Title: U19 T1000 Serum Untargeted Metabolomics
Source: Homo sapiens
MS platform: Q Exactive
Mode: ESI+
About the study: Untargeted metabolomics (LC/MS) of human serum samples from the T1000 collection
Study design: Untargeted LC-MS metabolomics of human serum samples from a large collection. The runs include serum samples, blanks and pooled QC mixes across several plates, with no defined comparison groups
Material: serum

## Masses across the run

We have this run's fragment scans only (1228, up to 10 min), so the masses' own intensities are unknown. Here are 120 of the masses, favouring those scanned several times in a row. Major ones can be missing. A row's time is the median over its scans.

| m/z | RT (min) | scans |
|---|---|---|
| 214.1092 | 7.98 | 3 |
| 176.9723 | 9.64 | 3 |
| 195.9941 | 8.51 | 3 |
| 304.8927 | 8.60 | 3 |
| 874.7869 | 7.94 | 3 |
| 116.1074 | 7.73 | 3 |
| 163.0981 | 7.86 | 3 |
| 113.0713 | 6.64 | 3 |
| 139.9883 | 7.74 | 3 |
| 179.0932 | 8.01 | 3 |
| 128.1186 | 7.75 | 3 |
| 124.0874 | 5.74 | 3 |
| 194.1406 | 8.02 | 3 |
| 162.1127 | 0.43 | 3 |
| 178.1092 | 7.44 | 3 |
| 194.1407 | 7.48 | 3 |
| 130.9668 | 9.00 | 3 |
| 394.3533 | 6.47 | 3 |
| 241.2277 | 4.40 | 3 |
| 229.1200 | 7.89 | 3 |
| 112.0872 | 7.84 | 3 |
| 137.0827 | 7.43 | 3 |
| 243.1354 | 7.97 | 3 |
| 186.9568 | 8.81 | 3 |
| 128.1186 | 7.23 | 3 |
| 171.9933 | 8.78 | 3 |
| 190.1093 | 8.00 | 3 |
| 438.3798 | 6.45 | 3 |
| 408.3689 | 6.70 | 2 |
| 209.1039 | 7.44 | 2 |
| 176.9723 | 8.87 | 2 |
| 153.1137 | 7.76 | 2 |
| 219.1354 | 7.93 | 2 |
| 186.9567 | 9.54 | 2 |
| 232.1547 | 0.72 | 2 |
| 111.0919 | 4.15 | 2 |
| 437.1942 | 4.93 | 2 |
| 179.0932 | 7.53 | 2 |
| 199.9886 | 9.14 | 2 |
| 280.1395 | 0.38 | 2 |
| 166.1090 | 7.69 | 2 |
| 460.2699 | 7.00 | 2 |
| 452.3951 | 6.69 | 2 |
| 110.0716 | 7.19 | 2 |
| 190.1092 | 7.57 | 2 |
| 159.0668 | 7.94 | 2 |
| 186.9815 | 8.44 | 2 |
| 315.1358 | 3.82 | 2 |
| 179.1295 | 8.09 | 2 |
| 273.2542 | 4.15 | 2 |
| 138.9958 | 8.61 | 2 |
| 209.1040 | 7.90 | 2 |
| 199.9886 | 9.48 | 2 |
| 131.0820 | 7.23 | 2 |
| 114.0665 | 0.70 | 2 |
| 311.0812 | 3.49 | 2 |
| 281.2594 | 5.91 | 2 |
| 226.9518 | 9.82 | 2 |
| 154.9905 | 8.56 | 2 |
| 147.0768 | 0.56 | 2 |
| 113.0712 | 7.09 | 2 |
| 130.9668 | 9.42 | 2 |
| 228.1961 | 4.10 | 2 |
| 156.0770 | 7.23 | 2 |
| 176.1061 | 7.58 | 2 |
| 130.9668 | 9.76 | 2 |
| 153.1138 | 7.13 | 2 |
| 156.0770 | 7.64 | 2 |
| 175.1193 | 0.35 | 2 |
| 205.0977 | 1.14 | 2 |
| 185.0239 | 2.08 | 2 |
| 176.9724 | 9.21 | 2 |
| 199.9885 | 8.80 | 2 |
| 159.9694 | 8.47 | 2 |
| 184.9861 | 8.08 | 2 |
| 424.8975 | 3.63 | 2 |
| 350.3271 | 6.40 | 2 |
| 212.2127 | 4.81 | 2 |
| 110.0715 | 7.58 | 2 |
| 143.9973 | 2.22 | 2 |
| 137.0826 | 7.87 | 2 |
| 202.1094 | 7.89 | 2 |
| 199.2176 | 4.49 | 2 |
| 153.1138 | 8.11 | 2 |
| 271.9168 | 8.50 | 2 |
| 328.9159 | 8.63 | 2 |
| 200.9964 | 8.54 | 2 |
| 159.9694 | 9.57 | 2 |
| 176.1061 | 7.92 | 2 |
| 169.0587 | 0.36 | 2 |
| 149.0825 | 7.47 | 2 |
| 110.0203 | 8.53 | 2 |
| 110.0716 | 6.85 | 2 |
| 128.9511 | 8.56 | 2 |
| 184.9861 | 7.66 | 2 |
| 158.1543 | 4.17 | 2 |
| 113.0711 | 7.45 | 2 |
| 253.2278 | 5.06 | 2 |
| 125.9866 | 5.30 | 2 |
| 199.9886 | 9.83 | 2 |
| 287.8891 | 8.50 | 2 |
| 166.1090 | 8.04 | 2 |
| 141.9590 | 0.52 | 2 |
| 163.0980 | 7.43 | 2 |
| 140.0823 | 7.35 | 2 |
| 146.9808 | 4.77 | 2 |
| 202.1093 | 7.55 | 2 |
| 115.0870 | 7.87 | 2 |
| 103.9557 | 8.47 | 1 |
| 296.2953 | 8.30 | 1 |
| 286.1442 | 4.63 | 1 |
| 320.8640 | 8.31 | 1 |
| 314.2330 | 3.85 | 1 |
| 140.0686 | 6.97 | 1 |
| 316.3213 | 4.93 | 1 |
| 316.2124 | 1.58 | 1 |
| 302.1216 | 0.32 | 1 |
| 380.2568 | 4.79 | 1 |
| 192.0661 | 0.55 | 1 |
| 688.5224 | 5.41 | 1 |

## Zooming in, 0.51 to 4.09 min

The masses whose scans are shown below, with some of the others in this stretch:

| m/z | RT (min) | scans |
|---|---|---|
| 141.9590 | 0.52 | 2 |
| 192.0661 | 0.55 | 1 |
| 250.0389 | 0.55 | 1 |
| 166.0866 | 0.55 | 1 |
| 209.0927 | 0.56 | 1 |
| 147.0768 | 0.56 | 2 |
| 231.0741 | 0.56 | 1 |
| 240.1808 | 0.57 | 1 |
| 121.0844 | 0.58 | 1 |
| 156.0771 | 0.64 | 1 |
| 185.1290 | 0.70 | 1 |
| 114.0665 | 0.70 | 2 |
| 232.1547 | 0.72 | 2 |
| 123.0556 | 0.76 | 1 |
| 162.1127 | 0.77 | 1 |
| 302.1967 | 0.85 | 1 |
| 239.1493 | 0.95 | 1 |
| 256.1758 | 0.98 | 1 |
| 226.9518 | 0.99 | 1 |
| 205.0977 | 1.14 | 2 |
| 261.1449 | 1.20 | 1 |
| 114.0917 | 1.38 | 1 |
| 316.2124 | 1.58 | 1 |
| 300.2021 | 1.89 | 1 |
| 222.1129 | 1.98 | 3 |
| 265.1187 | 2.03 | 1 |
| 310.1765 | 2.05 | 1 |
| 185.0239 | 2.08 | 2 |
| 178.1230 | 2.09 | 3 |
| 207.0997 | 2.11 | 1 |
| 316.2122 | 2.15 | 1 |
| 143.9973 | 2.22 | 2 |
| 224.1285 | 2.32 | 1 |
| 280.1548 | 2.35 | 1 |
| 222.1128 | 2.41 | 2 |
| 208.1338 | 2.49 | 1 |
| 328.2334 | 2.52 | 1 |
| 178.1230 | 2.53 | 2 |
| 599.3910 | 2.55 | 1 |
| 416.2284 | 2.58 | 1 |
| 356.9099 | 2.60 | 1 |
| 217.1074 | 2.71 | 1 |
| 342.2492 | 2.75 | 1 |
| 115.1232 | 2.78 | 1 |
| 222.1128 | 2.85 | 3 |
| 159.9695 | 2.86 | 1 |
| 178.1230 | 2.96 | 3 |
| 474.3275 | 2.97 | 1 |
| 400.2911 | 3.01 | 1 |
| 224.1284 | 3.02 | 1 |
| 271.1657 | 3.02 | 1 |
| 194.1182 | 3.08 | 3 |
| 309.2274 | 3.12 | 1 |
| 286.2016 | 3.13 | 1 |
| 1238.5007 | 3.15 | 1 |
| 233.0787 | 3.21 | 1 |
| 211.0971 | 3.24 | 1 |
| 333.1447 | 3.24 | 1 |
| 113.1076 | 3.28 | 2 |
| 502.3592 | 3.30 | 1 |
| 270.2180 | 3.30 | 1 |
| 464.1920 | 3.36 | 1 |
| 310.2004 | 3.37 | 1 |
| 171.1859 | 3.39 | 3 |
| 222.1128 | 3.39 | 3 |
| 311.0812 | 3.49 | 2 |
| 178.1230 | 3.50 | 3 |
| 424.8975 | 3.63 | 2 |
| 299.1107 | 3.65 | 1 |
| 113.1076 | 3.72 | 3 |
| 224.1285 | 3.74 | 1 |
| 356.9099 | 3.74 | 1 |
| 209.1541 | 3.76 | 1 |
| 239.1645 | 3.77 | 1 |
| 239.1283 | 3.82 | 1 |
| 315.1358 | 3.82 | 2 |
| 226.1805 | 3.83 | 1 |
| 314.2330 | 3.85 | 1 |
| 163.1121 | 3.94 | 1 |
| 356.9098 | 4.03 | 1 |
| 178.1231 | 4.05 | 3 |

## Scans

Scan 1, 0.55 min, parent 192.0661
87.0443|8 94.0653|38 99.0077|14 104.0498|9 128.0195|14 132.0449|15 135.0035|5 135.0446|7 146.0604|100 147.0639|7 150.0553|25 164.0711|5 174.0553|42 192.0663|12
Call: Composition C10H10NO3+; not identified further.
Peak formulas, by exact mass: 87.0443 C4H7O2+; 94.0653 C6H8N+; 99.0077 C4H3O3+; 104.0498 C7H6N+; 132.0449 C8H6NO+; 135.0446 C8H7O2+; 146.0604 C9H8NO+; 150.0553 C8H8NO2+; 164.0711 C9H10NO2+; 174.0553 C10H8NO2+; 192.0663 C10H10NO3+ (precursor)

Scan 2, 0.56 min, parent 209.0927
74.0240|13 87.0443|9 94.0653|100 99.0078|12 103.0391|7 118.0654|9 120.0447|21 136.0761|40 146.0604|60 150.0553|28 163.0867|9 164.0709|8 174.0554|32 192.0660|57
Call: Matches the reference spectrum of Kynurenine. Formula C10H12N2O3, ion [M+H]+, structure Nc1ccccc1C(=O)CC(N)C(=O)O.
Peak formulas, by exact mass: 74.0240 C2H4NO2+; 94.0653 C6H8N+; 99.0078 C4H3O3+; 118.0654 C8H8N+; 120.0447 C7H6NO+; 136.0761 C8H10NO+; 146.0604 C9H8NO+; 150.0553 C8H8NO2+; 163.0867 C9H11N2O+; 164.0709 C9H10NO2+; 174.0554 C10H8NO2+; 192.0660 C10H10NO3+

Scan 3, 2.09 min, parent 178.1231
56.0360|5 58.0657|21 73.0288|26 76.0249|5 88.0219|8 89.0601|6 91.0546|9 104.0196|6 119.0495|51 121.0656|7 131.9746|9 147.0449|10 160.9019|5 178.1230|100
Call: Composition C11H16NO+; not identified further.
Peak formulas, by exact mass: 58.0657 C3H8N+; 91.0546 C7H7+; 119.0495 C8H7O+; 121.0656 C8H9O+; 178.1230 C11H16NO+ (precursor)
Possible structures for C11H16NO [M]+ (probability): trimethyl(phenacyl)azanium, C[N+](C)(C)CC(=O)c1ccccc1 22%; (2-formylphenyl)methyl-trimethylazanium, C[N+](C)(C)Cc1ccccc1C=O 14%; (3-formylphenyl)methyl-trimethylazanium, C[N+](C)(C)Cc1cccc(C=O)c1 10%; (4-formylphenyl)methyl-trimethylazanium, C[N+](C)(C)Cc1ccc(C=O)cc1 3%; other 51%

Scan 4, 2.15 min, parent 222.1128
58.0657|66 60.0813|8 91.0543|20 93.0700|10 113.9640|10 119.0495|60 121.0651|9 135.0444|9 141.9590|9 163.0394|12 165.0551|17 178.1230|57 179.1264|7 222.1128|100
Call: Composition C12H16NO3+; not identified further.
Peak formulas, by exact mass: 58.0657 C3H8N+; 60.0813 C3H10N+; 91.0543 C7H7+; 93.0700 C7H9+; 119.0495 C8H7O+; 121.0651 C8H9O+; 135.0444 C8H7O2+; 163.0394 C9H7O3+; 165.0551 C9H9O3+; 178.1230 C11H16NO+; 222.1128 C12H16NO3+ (precursor)

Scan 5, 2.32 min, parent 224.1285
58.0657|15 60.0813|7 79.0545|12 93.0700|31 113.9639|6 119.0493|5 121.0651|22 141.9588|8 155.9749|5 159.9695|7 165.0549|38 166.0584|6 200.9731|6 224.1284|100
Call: Composition C12H18NO3+; not identified further.
Peak formulas, by exact mass: 58.0657 C3H8N+; 60.0813 C3H10N+; 79.0545 C6H7+; 93.0700 C7H9+; 119.0493 C8H7O+; 121.0651 C8H9O+; 165.0549 C9H9O3+; 224.1284 C12H18NO3+ (precursor)

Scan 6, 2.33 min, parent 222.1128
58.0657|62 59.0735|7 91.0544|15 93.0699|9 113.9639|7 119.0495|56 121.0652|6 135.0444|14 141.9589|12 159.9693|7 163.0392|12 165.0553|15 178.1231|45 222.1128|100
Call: Composition C12H16NO3+; not identified further.
Peak formulas, by exact mass: 58.0657 C3H8N+; 91.0544 C7H7+; 93.0699 C7H9+; 119.0495 C8H7O+; 121.0652 C8H9O+; 135.0444 C8H7O2+; 163.0392 C9H7O3+; 165.0553 C9H9O3+; 178.1231 C11H16NO+; 222.1128 C12H16NO3+ (precursor)

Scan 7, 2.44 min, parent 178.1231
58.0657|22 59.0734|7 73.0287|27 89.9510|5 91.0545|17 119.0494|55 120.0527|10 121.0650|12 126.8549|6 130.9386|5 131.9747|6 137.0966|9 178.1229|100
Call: Composition C11H16NO+; not identified further.
Peak formulas, by exact mass: 58.0657 C3H8N+; 91.0545 C7H7+; 119.0494 C8H7O+; 121.0650 C8H9O+; 137.0966 C9H13O+; 178.1229 C11H16NO+ (precursor)
Possible structures for C11H16NO [M]+ (probability): trimethyl(phenacyl)azanium, C[N+](C)(C)CC(=O)c1ccccc1 26%; (2-formylphenyl)methyl-trimethylazanium, C[N+](C)(C)Cc1ccccc1C=O 20%; (3-formylphenyl)methyl-trimethylazanium, C[N+](C)(C)Cc1cccc(C=O)c1 13%; [(E)-2-(4-hydroxyphenyl)ethenyl]-trimethylazanium, C[N+](C)(C)C=Cc1ccc(O)cc1 12%; (4-formylphenyl)methyl-trimethylazanium, C[N+](C)(C)Cc1ccc(C=O)cc1 5%; other 24%

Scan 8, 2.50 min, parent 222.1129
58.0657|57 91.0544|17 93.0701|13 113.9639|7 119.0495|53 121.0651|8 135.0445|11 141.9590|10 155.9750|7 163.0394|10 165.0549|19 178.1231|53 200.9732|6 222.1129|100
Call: Composition C12H16NO3+; not identified further.
Peak formulas, by exact mass: 58.0657 C3H8N+; 91.0544 C7H7+; 93.0701 C7H9+; 119.0495 C8H7O+; 121.0651 C8H9O+; 135.0445 C8H7O2+; 163.0394 C9H7O3+; 165.0549 C9H9O3+; 178.1231 C11H16NO+; 222.1129 C12H16NO3+ (precursor)

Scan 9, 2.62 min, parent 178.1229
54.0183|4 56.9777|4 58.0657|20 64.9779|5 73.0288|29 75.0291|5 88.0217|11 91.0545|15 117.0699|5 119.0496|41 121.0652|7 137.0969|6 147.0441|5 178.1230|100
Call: Composition C11H16NO+; not identified further.
Peak formulas, by exact mass: 58.0657 C3H8N+; 91.0545 C7H7+; 117.0699 C9H9+; 119.0496 C8H7O+; 121.0652 C8H9O+; 137.0969 C9H13O+; 178.1230 C11H16NO+ (precursor)
Possible structures for C11H16NO [M]+ (probability): trimethyl(phenacyl)azanium, C[N+](C)(C)CC(=O)c1ccccc1 26%; (2-formylphenyl)methyl-trimethylazanium, C[N+](C)(C)Cc1ccccc1C=O 20%; (3-formylphenyl)methyl-trimethylazanium, C[N+](C)(C)Cc1cccc(C=O)c1 13%; [(E)-2-(4-hydroxyphenyl)ethenyl]-trimethylazanium, C[N+](C)(C)C=Cc1ccc(O)cc1 12%; (4-formylphenyl)methyl-trimethylazanium, C[N+](C)(C)Cc1ccc(C=O)cc1 5%; other 24%

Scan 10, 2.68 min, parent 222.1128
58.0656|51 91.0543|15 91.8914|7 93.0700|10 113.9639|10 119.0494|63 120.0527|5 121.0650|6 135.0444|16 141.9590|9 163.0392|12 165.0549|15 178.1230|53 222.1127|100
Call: Composition C12H16NO3+; not identified further.
Peak formulas, by exact mass: 58.0656 C3H8N+; 91.0543 C7H7+; 93.0700 C7H9+; 119.0494 C8H7O+; 121.0650 C8H9O+; 135.0444 C8H7O2+; 163.0392 C9H7O3+; 165.0549 C9H9O3+; 178.1230 C11H16NO+; 222.1127 C12H16NO3+ (precursor)

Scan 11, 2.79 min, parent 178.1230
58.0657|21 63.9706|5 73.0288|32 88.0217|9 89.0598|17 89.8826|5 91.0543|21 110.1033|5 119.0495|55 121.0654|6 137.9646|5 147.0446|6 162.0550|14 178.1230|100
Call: Composition C11H16NO+; not identified further.
Peak formulas, by exact mass: 58.0657 C3H8N+; 91.0543 C7H7+; 119.0495 C8H7O+; 121.0654 C8H9O+; 178.1230 C11H16NO+ (precursor)
Possible structures for C11H16NO [M]+ (probability): trimethyl(phenacyl)azanium, C[N+](C)(C)CC(=O)c1ccccc1 22%; (2-formylphenyl)methyl-trimethylazanium, C[N+](C)(C)Cc1ccccc1C=O 14%; (3-formylphenyl)methyl-trimethylazanium, C[N+](C)(C)Cc1cccc(C=O)c1 10%; (4-formylphenyl)methyl-trimethylazanium, C[N+](C)(C)Cc1ccc(C=O)cc1 3%; other 51%

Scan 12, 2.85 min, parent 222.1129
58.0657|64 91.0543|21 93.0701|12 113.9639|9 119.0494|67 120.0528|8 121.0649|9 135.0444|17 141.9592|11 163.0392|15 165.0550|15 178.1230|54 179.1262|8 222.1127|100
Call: Composition C12H16NO3+; not identified further.
Peak formulas, by exact mass: 58.0657 C3H8N+; 91.0543 C7H7+; 93.0701 C7H9+; 119.0494 C8H7O+; 121.0649 C8H9O+; 135.0444 C8H7O2+; 163.0392 C9H7O3+; 165.0550 C9H9O3+; 178.1230 C11H16NO+; 222.1127 C12H16NO3+ (precursor)

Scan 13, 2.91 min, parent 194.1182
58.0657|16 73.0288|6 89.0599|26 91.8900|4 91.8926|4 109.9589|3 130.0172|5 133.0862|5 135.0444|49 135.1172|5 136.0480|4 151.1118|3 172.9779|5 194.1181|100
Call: Composition C11H16NO2+; not identified further.
Peak formulas, by exact mass: 58.0657 C3H8N+; 73.0288 C3H5O2+; 135.0444 C8H7O2+; 135.1172 C10H15+; 151.1118 C10H15O+; 194.1181 C11H16NO2+ (precursor)
Possible structures (probability): (3-carboxyphenyl)methyl-trimethylazanium, C[N+](C)(C)Cc1cccc(C(=O)O)c1 as [M]+ 22%; (4-carboxyphenyl)methyl-trimethylazanium, C[N+](C)(C)Cc1ccc(C(=O)O)cc1 as [M]+ 17%; 1,3-Benzodioxolylbutanamine, CCC(N)Cc1ccc2c(c1)OCO2 as [M+H]+ 11%; C[N+](C)(C)CC(=O)c1ccc(O)cc1 as [M]+ (in silico) 3%; other 47%

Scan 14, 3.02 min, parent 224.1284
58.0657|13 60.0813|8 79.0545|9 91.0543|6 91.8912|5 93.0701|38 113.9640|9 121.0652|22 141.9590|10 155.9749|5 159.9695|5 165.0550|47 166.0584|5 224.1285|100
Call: Composition C12H18NO3+; not identified further.
Peak formulas, by exact mass: 58.0657 C3H8N+; 60.0813 C3H10N+; 79.0545 C6H7+; 91.0543 C7H7+; 93.0701 C7H9+; 121.0652 C8H9O+; 165.0550 C9H9O3+; 224.1285 C12H18NO3+ (precursor)

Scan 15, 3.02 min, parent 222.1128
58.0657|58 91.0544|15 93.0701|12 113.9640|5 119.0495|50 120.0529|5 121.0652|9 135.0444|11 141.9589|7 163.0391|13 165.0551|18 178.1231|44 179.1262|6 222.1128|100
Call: Composition C12H16NO3+; not identified further.
Peak formulas, by exact mass: 58.0657 C3H8N+; 91.0544 C7H7+; 93.0701 C7H9+; 119.0495 C8H7O+; 121.0652 C8H9O+; 135.0444 C8H7O2+; 163.0391 C9H7O3+; 165.0551 C9H9O3+; 178.1231 C11H16NO+; 222.1128 C12H16NO3+ (precursor)

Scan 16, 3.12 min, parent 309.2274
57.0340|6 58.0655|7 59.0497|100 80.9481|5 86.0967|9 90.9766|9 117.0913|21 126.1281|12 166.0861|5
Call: Likely formula C15H32O6 ([M+H]+, ion C15H33O6+).
Peak formulas, by exact mass: 57.0340 C3H5O+; 59.0497 C3H7O+; 117.0913 C6H13O2+
Possible structures for C15H32O6 [M+H]+ (probability): PPG (5), CC(O)COC(C)COC(C)COC(C)COC(C)CO 28%; CC(O)COCC(C)OC(C)COCC(C)OC(C)CO 8%; CC(O)COC(C)COCC(C)OCC(C)OCC(C)O 4%; OCCCOCCCOCCCOCCCOCCCO 3%; other 57%

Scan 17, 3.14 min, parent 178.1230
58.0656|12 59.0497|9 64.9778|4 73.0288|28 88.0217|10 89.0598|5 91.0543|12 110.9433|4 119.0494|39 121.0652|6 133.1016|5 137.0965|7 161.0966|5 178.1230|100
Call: Composition C11H16NO+; not identified further.
Peak formulas, by exact mass: 58.0656 C3H8N+; 59.0497 C3H7O+; 91.0543 C7H7+; 119.0494 C8H7O+; 121.0652 C8H9O+; 133.1016 C10H13+; 137.0965 C9H13O+; 161.0966 C11H13O+; 178.1230 C11H16NO+ (precursor)
Possible structures for C11H16NO [M]+ (probability): trimethyl(phenacyl)azanium, C[N+](C)(C)CC(=O)c1ccccc1 26%; (2-formylphenyl)methyl-trimethylazanium, C[N+](C)(C)Cc1ccccc1C=O 20%; (3-formylphenyl)methyl-trimethylazanium, C[N+](C)(C)Cc1cccc(C=O)c1 13%; [(E)-2-(4-hydroxyphenyl)ethenyl]-trimethylazanium, C[N+](C)(C)C=Cc1ccc(O)cc1 12%; (4-formylphenyl)methyl-trimethylazanium, C[N+](C)(C)Cc1ccc(C=O)cc1 5%; other 24%

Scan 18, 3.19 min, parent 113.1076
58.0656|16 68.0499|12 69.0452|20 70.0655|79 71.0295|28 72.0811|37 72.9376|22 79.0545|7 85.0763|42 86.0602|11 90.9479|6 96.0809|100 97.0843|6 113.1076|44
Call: Composition C6H13N2+; not identified further.
Peak formulas, by exact mass: 58.0656 C3H8N+; 68.0499 C4H6N+; 69.0452 C3H5N2+; 70.0655 C4H8N+; 72.0811 C4H10N+; 85.0763 C4H9N2+; 96.0809 C6H10N+; 113.1076 C6H13N2+ (precursor)

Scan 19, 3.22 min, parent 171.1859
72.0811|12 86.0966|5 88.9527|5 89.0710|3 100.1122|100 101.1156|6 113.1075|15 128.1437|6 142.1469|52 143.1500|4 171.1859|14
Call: Likely formula C10H22N2 ([M+H]+, ion C10H23N2+).
Peak formulas, by exact mass: 72.0811 C4H10N+; 86.0966 C5H12N+; 100.1122 C6H14N+; 113.1075 C6H13N2+; 128.1437 C8H18N+; 171.1859 C10H23N2+ (precursor)
Possible structures for C10H22N2 [M+H]+ (probability): N,N,N',N'-tetraethylethene-1,2-diamine, CCN(C=CN(CC)CC)CC 17%; other 83%

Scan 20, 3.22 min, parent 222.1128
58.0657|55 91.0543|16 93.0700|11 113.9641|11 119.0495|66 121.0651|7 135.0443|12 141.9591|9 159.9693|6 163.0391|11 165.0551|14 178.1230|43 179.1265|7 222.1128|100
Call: Composition C12H16NO3+; not identified further.
Peak formulas, by exact mass: 58.0657 C3H8N+; 91.0543 C7H7+; 93.0700 C7H9+; 119.0495 C8H7O+; 121.0651 C8H9O+; 135.0443 C8H7O2+; 163.0391 C9H7O3+; 165.0551 C9H9O3+; 178.1230 C11H16NO+; 222.1128 C12H16NO3+ (precursor)

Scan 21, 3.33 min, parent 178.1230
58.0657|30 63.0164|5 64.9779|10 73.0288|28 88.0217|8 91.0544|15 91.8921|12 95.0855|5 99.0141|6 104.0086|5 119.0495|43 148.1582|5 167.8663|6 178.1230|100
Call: Composition C11H16NO+; not identified further.
Peak formulas, by exact mass: 58.0657 C3H8N+; 91.0544 C7H7+; 95.0855 C7H11+; 119.0495 C8H7O+; 178.1230 C11H16NO+ (precursor)
Possible structures for C11H16NO [M]+ (probability): trimethyl(phenacyl)azanium, C[N+](C)(C)CC(=O)c1ccccc1 26%; (2-formylphenyl)methyl-trimethylazanium, C[N+](C)(C)Cc1ccccc1C=O 20%; (3-formylphenyl)methyl-trimethylazanium, C[N+](C)(C)Cc1cccc(C=O)c1 13%; [(E)-2-(4-hydroxyphenyl)ethenyl]-trimethylazanium, C[N+](C)(C)C=Cc1ccc(O)cc1 12%; (4-formylphenyl)methyl-trimethylazanium, C[N+](C)(C)Cc1ccc(C=O)cc1 5%; other 24%

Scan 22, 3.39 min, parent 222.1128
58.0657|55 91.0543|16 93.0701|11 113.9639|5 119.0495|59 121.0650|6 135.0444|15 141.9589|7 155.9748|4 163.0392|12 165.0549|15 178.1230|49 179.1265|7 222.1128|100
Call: Composition C12H16NO3+; not identified further.
Peak formulas, by exact mass: 58.0657 C3H8N+; 91.0543 C7H7+; 93.0701 C7H9+; 119.0495 C8H7O+; 121.0650 C8H9O+; 135.0444 C8H7O2+; 163.0392 C9H7O3+; 165.0549 C9H9O3+; 178.1230 C11H16NO+; 222.1128 C12H16NO3+ (precursor)

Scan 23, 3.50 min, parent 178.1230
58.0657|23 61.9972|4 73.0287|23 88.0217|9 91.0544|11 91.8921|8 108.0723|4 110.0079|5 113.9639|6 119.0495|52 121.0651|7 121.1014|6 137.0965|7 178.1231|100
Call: Composition C11H16NO+; not identified further.
Peak formulas, by exact mass: 58.0657 C3H8N+; 91.0544 C7H7+; 119.0495 C8H7O+; 121.0651 C8H9O+; 121.1014 C9H13+; 137.0965 C9H13O+; 178.1231 C11H16NO+ (precursor)
Possible structures for C11H16NO [M]+ (probability): trimethyl(phenacyl)azanium, C[N+](C)(C)CC(=O)c1ccccc1 26%; (2-formylphenyl)methyl-trimethylazanium, C[N+](C)(C)Cc1ccccc1C=O 20%; (3-formylphenyl)methyl-trimethylazanium, C[N+](C)(C)Cc1cccc(C=O)c1 13%; [(E)-2-(4-hydroxyphenyl)ethenyl]-trimethylazanium, C[N+](C)(C)C=Cc1ccc(O)cc1 12%; (4-formylphenyl)methyl-trimethylazanium, C[N+](C)(C)Cc1ccc(C=O)cc1 5%; other 24%

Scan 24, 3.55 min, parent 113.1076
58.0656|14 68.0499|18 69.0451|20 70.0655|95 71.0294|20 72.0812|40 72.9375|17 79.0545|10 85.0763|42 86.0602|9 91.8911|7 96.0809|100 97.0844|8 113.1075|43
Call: Composition C6H13N2+; not identified further.
Peak formulas, by exact mass: 58.0656 C3H8N+; 68.0499 C4H6N+; 69.0451 C3H5N2+; 70.0655 C4H8N+; 72.0812 C4H10N+; 85.0763 C4H9N2+; 96.0809 C6H10N+; 113.1075 C6H13N2+ (precursor)

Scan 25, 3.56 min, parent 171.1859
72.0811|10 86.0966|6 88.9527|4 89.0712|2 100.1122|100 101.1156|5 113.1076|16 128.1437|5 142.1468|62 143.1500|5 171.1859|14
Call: Likely formula C10H22N2 ([M+H]+, ion C10H23N2+).
Peak formulas, by exact mass: 72.0811 C4H10N+; 86.0966 C5H12N+; 100.1122 C6H14N+; 113.1076 C6H13N2+; 128.1437 C8H18N+; 171.1859 C10H23N2+ (precursor)
Possible structures for C10H22N2 [M+H]+ (probability): N,N,N',N'-tetraethylethene-1,2-diamine, CCN(C=CN(CC)CC)CC 17%; other 83%

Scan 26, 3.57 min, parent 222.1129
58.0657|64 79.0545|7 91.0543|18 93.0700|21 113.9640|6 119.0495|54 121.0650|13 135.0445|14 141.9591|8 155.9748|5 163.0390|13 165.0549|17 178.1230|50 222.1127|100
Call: Composition C12H16NO3+; not identified further.
Peak formulas, by exact mass: 58.0657 C3H8N+; 79.0545 C6H7+; 91.0543 C7H7+; 93.0700 C7H9+; 119.0495 C8H7O+; 121.0650 C8H9O+; 135.0445 C8H7O2+; 163.0390 C9H7O3+; 165.0549 C9H9O3+; 178.1230 C11H16NO+; 222.1127 C12H16NO3+ (precursor)

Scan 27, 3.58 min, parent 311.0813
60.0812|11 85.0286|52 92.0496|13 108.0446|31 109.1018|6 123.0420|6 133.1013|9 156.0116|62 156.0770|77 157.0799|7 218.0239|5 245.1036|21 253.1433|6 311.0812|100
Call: Level 3: C12H14N4O4S | [M+H]+ | Sulfadimethoxine or isomer | COc1cc(NS(=O)(=O)c2ccc(N)cc2)nc(OC)n1 Ambiguous: Sulfadoxine (COc1ncnc(NS(=O)(=O)c2ccc(N)cc2)c1OC) fits too.
Peak formulas, by exact mass: 92.0496 C6H6N+; 108.0446 C6H6NO+; 156.0116 C6H6NO2S+; 156.0770 C6H10N3O2+; 218.0239 C6H8N3O4S+; 245.1036 C12H13N4O2+; 311.0812 C12H15N4O4S+ (precursor)

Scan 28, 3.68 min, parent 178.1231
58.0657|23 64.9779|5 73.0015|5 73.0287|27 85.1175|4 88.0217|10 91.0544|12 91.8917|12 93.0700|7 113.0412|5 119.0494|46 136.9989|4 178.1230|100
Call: Composition C11H16NO+; not identified further.
Peak formulas, by exact mass: 58.0657 C3H8N+; 91.0544 C7H7+; 93.0700 C7H9+; 119.0494 C8H7O+; 178.1230 C11H16NO+ (precursor)

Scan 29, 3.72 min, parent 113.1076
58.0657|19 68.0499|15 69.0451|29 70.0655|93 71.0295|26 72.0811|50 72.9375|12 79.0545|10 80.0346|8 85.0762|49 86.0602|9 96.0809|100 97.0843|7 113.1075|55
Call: Composition C6H13N2+; not identified further.
Peak formulas, by exact mass: 58.0657 C3H8N+; 68.0499 C4H6N+; 69.0451 C3H5N2+; 70.0655 C4H8N+; 72.0811 C4H10N+; 85.0762 C4H9N2+; 96.0809 C6H10N+; 113.1075 C6H13N2+ (precursor)

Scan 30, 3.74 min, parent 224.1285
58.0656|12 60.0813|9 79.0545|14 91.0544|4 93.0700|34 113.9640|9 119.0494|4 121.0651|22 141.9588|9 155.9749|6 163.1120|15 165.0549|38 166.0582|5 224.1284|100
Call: Composition C12H18NO3+; not identified further.
Peak formulas, by exact mass: 58.0656 C3H8N+; 60.0813 C3H10N+; 79.0545 C6H7+; 91.0544 C7H7+; 93.0700 C7H9+; 119.0494 C8H7O+; 121.0651 C8H9O+; 163.1120 C11H15O+; 165.0549 C9H9O3+; 224.1284 C12H18NO3+ (precursor)

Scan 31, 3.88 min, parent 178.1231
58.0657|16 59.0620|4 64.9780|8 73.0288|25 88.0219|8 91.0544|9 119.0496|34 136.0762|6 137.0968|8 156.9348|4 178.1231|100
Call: Composition C11H16NO+; not identified further.
Peak formulas, by exact mass: 58.0657 C3H8N+; 91.0544 C7H7+; 119.0496 C8H7O+; 136.0762 C8H10NO+; 137.0968 C9H13O+; 178.1231 C11H16NO+ (precursor)
Possible structures for C11H16NO [M]+ (probability): trimethyl(phenacyl)azanium, C[N+](C)(C)CC(=O)c1ccccc1 22%; (2-formylphenyl)methyl-trimethylazanium, C[N+](C)(C)Cc1ccccc1C=O 14%; (3-formylphenyl)methyl-trimethylazanium, C[N+](C)(C)Cc1cccc(C=O)c1 10%; (4-formylphenyl)methyl-trimethylazanium, C[N+](C)(C)Cc1ccc(C=O)cc1 3%; other 51%

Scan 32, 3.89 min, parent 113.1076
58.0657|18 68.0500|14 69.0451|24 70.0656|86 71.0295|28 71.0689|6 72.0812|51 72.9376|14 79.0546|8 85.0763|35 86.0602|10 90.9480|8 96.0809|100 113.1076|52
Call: Composition C6H13N2+; not identified further.
Peak formulas, by exact mass: 58.0657 C3H8N+; 68.0500 C4H6N+; 69.0451 C3H5N2+; 70.0656 C4H8N+; 72.0812 C4H10N+; 85.0763 C4H9N2+; 96.0809 C6H10N+; 113.1076 C6H13N2+ (precursor)

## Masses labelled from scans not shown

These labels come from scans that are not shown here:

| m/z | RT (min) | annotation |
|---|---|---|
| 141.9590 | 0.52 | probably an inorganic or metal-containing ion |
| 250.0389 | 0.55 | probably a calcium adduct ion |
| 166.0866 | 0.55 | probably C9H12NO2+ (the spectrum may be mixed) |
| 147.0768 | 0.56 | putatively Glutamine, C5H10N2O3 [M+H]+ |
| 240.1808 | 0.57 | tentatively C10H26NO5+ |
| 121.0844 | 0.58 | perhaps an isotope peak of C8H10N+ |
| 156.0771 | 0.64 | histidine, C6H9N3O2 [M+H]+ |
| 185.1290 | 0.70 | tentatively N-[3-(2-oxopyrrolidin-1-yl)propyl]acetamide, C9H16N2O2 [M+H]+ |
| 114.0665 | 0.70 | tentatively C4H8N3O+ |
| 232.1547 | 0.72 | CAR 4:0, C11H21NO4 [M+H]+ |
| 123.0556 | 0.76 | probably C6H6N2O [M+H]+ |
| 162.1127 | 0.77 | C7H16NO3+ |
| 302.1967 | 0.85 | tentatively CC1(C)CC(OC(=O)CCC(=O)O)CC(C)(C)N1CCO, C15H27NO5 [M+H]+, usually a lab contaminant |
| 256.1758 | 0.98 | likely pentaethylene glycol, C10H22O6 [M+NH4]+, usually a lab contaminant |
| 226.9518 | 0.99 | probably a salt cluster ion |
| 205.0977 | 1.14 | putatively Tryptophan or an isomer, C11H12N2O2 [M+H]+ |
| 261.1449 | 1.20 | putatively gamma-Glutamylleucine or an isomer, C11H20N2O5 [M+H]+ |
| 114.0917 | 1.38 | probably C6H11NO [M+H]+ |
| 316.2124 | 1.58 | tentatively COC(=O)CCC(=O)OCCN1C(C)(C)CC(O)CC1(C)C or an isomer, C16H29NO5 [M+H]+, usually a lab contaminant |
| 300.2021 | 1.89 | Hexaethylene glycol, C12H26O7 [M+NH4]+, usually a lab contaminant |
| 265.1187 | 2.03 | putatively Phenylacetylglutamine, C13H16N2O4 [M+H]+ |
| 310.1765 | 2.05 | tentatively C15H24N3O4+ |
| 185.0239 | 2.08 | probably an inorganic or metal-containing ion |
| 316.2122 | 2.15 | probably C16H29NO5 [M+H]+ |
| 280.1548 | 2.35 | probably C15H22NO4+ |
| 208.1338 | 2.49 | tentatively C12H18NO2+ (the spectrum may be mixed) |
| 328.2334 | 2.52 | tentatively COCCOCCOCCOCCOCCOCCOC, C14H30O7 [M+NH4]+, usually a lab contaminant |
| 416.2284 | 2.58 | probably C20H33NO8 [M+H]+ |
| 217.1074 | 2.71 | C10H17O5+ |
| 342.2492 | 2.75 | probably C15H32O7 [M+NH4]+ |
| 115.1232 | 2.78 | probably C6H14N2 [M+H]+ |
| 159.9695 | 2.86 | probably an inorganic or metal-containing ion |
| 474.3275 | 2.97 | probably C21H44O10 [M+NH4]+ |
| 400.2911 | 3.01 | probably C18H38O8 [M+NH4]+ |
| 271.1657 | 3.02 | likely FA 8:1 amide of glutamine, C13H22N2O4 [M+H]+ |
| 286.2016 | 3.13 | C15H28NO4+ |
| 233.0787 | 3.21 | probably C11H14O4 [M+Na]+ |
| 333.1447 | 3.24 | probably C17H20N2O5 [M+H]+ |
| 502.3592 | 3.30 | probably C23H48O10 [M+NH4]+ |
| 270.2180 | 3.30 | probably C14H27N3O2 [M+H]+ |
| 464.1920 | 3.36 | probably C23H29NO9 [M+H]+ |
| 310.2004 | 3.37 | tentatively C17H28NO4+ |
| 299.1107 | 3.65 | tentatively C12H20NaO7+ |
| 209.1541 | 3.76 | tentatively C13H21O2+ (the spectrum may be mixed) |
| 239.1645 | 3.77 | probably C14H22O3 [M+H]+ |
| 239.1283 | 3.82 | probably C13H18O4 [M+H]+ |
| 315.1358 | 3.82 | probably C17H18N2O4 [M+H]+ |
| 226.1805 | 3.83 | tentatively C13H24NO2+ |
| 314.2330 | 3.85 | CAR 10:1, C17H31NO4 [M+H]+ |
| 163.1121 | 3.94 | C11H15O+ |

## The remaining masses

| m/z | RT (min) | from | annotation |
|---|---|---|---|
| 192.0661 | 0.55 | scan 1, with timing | probably [M+H-NH3]+ of the molecule that gives 209.0927 (putatively Kynurenine) |
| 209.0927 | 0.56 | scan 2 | putatively Kynurenine, C10H12N2O3 [M+H]+ |
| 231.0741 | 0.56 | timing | probably [M+Na]+ of the molecule that gives 209.0927 (putatively Kynurenine) |
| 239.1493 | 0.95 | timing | probably [M+H]+ of the molecule that gives 256.1758 (likely pentaethylene glycol), usually a lab contaminant |
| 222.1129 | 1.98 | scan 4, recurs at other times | C12H16NO3+ (perhaps background, or a peak's tail) |
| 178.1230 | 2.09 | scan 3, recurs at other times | C11H16NO+ (perhaps background, or a peak's tail) |
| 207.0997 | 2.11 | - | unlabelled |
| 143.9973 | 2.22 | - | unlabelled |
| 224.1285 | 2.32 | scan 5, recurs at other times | C12H18NO3+ (perhaps background, or a peak's tail) |
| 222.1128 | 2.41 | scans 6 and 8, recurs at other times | C12H16NO3+ (perhaps background, or a peak's tail) |
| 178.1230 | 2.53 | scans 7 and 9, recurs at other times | C11H16NO+ (perhaps background, or a peak's tail) |
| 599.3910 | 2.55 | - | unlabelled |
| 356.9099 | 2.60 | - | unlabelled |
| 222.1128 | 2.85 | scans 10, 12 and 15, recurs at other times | C12H16NO3+ (perhaps background, or a peak's tail) |
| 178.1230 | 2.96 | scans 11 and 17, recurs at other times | C11H16NO+ (perhaps background, or a peak's tail) |
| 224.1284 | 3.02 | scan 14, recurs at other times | C12H18NO3+ (perhaps background, or a peak's tail) |
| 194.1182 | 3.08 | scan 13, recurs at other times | C11H16NO2+ (perhaps background, or a peak's tail) |
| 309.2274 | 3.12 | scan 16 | probably C15H32O6 [M+H]+ |
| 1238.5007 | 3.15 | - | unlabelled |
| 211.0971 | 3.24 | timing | probably [M+H]+ of the molecule that gives 233.0787 (C11H14O4) |
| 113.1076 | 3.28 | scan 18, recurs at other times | C6H13N2+ (perhaps background, or a peak's tail) |
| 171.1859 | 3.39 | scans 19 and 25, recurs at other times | probably C10H22N2 [M+H]+ (perhaps background, or a peak's tail) |
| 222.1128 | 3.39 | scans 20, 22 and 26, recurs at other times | C12H16NO3+ (perhaps background, or a peak's tail) |
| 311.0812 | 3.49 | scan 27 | tentatively Sulfadimethoxine or an isomer, C12H14N4O4S [M+H]+, often an added standard |
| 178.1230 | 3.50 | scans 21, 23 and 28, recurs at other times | C11H16NO+ (perhaps background, or a peak's tail) |
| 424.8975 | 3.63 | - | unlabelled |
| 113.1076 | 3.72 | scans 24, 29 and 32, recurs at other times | C6H13N2+ (perhaps background, or a peak's tail) |
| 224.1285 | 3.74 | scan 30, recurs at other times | C12H18NO3+ (perhaps background, or a peak's tail) |
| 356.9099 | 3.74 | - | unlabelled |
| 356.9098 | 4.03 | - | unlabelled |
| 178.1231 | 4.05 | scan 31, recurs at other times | C11H16NO+ (perhaps background, or a peak's tail) |

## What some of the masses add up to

- At 0.56 min, 3 masses probably come from one molecule, putatively Kynurenine (C10H12N2O3): 209.0927 [M+H]+, 231.0741 [M+Na]+ and 192.0661 [M+H-NH3]+.
- At 0.98 min, 2 masses probably come from one molecule, likely pentaethylene glycol (C10H22O6), usually a lab contaminant: 256.1758 [M+NH4]+ and 239.1493 [M+H]+.
- At 3.21 min, 2 masses probably come from one molecule, C11H14O4: 233.0787 [M+Na]+ and 211.0971 [M+H]+.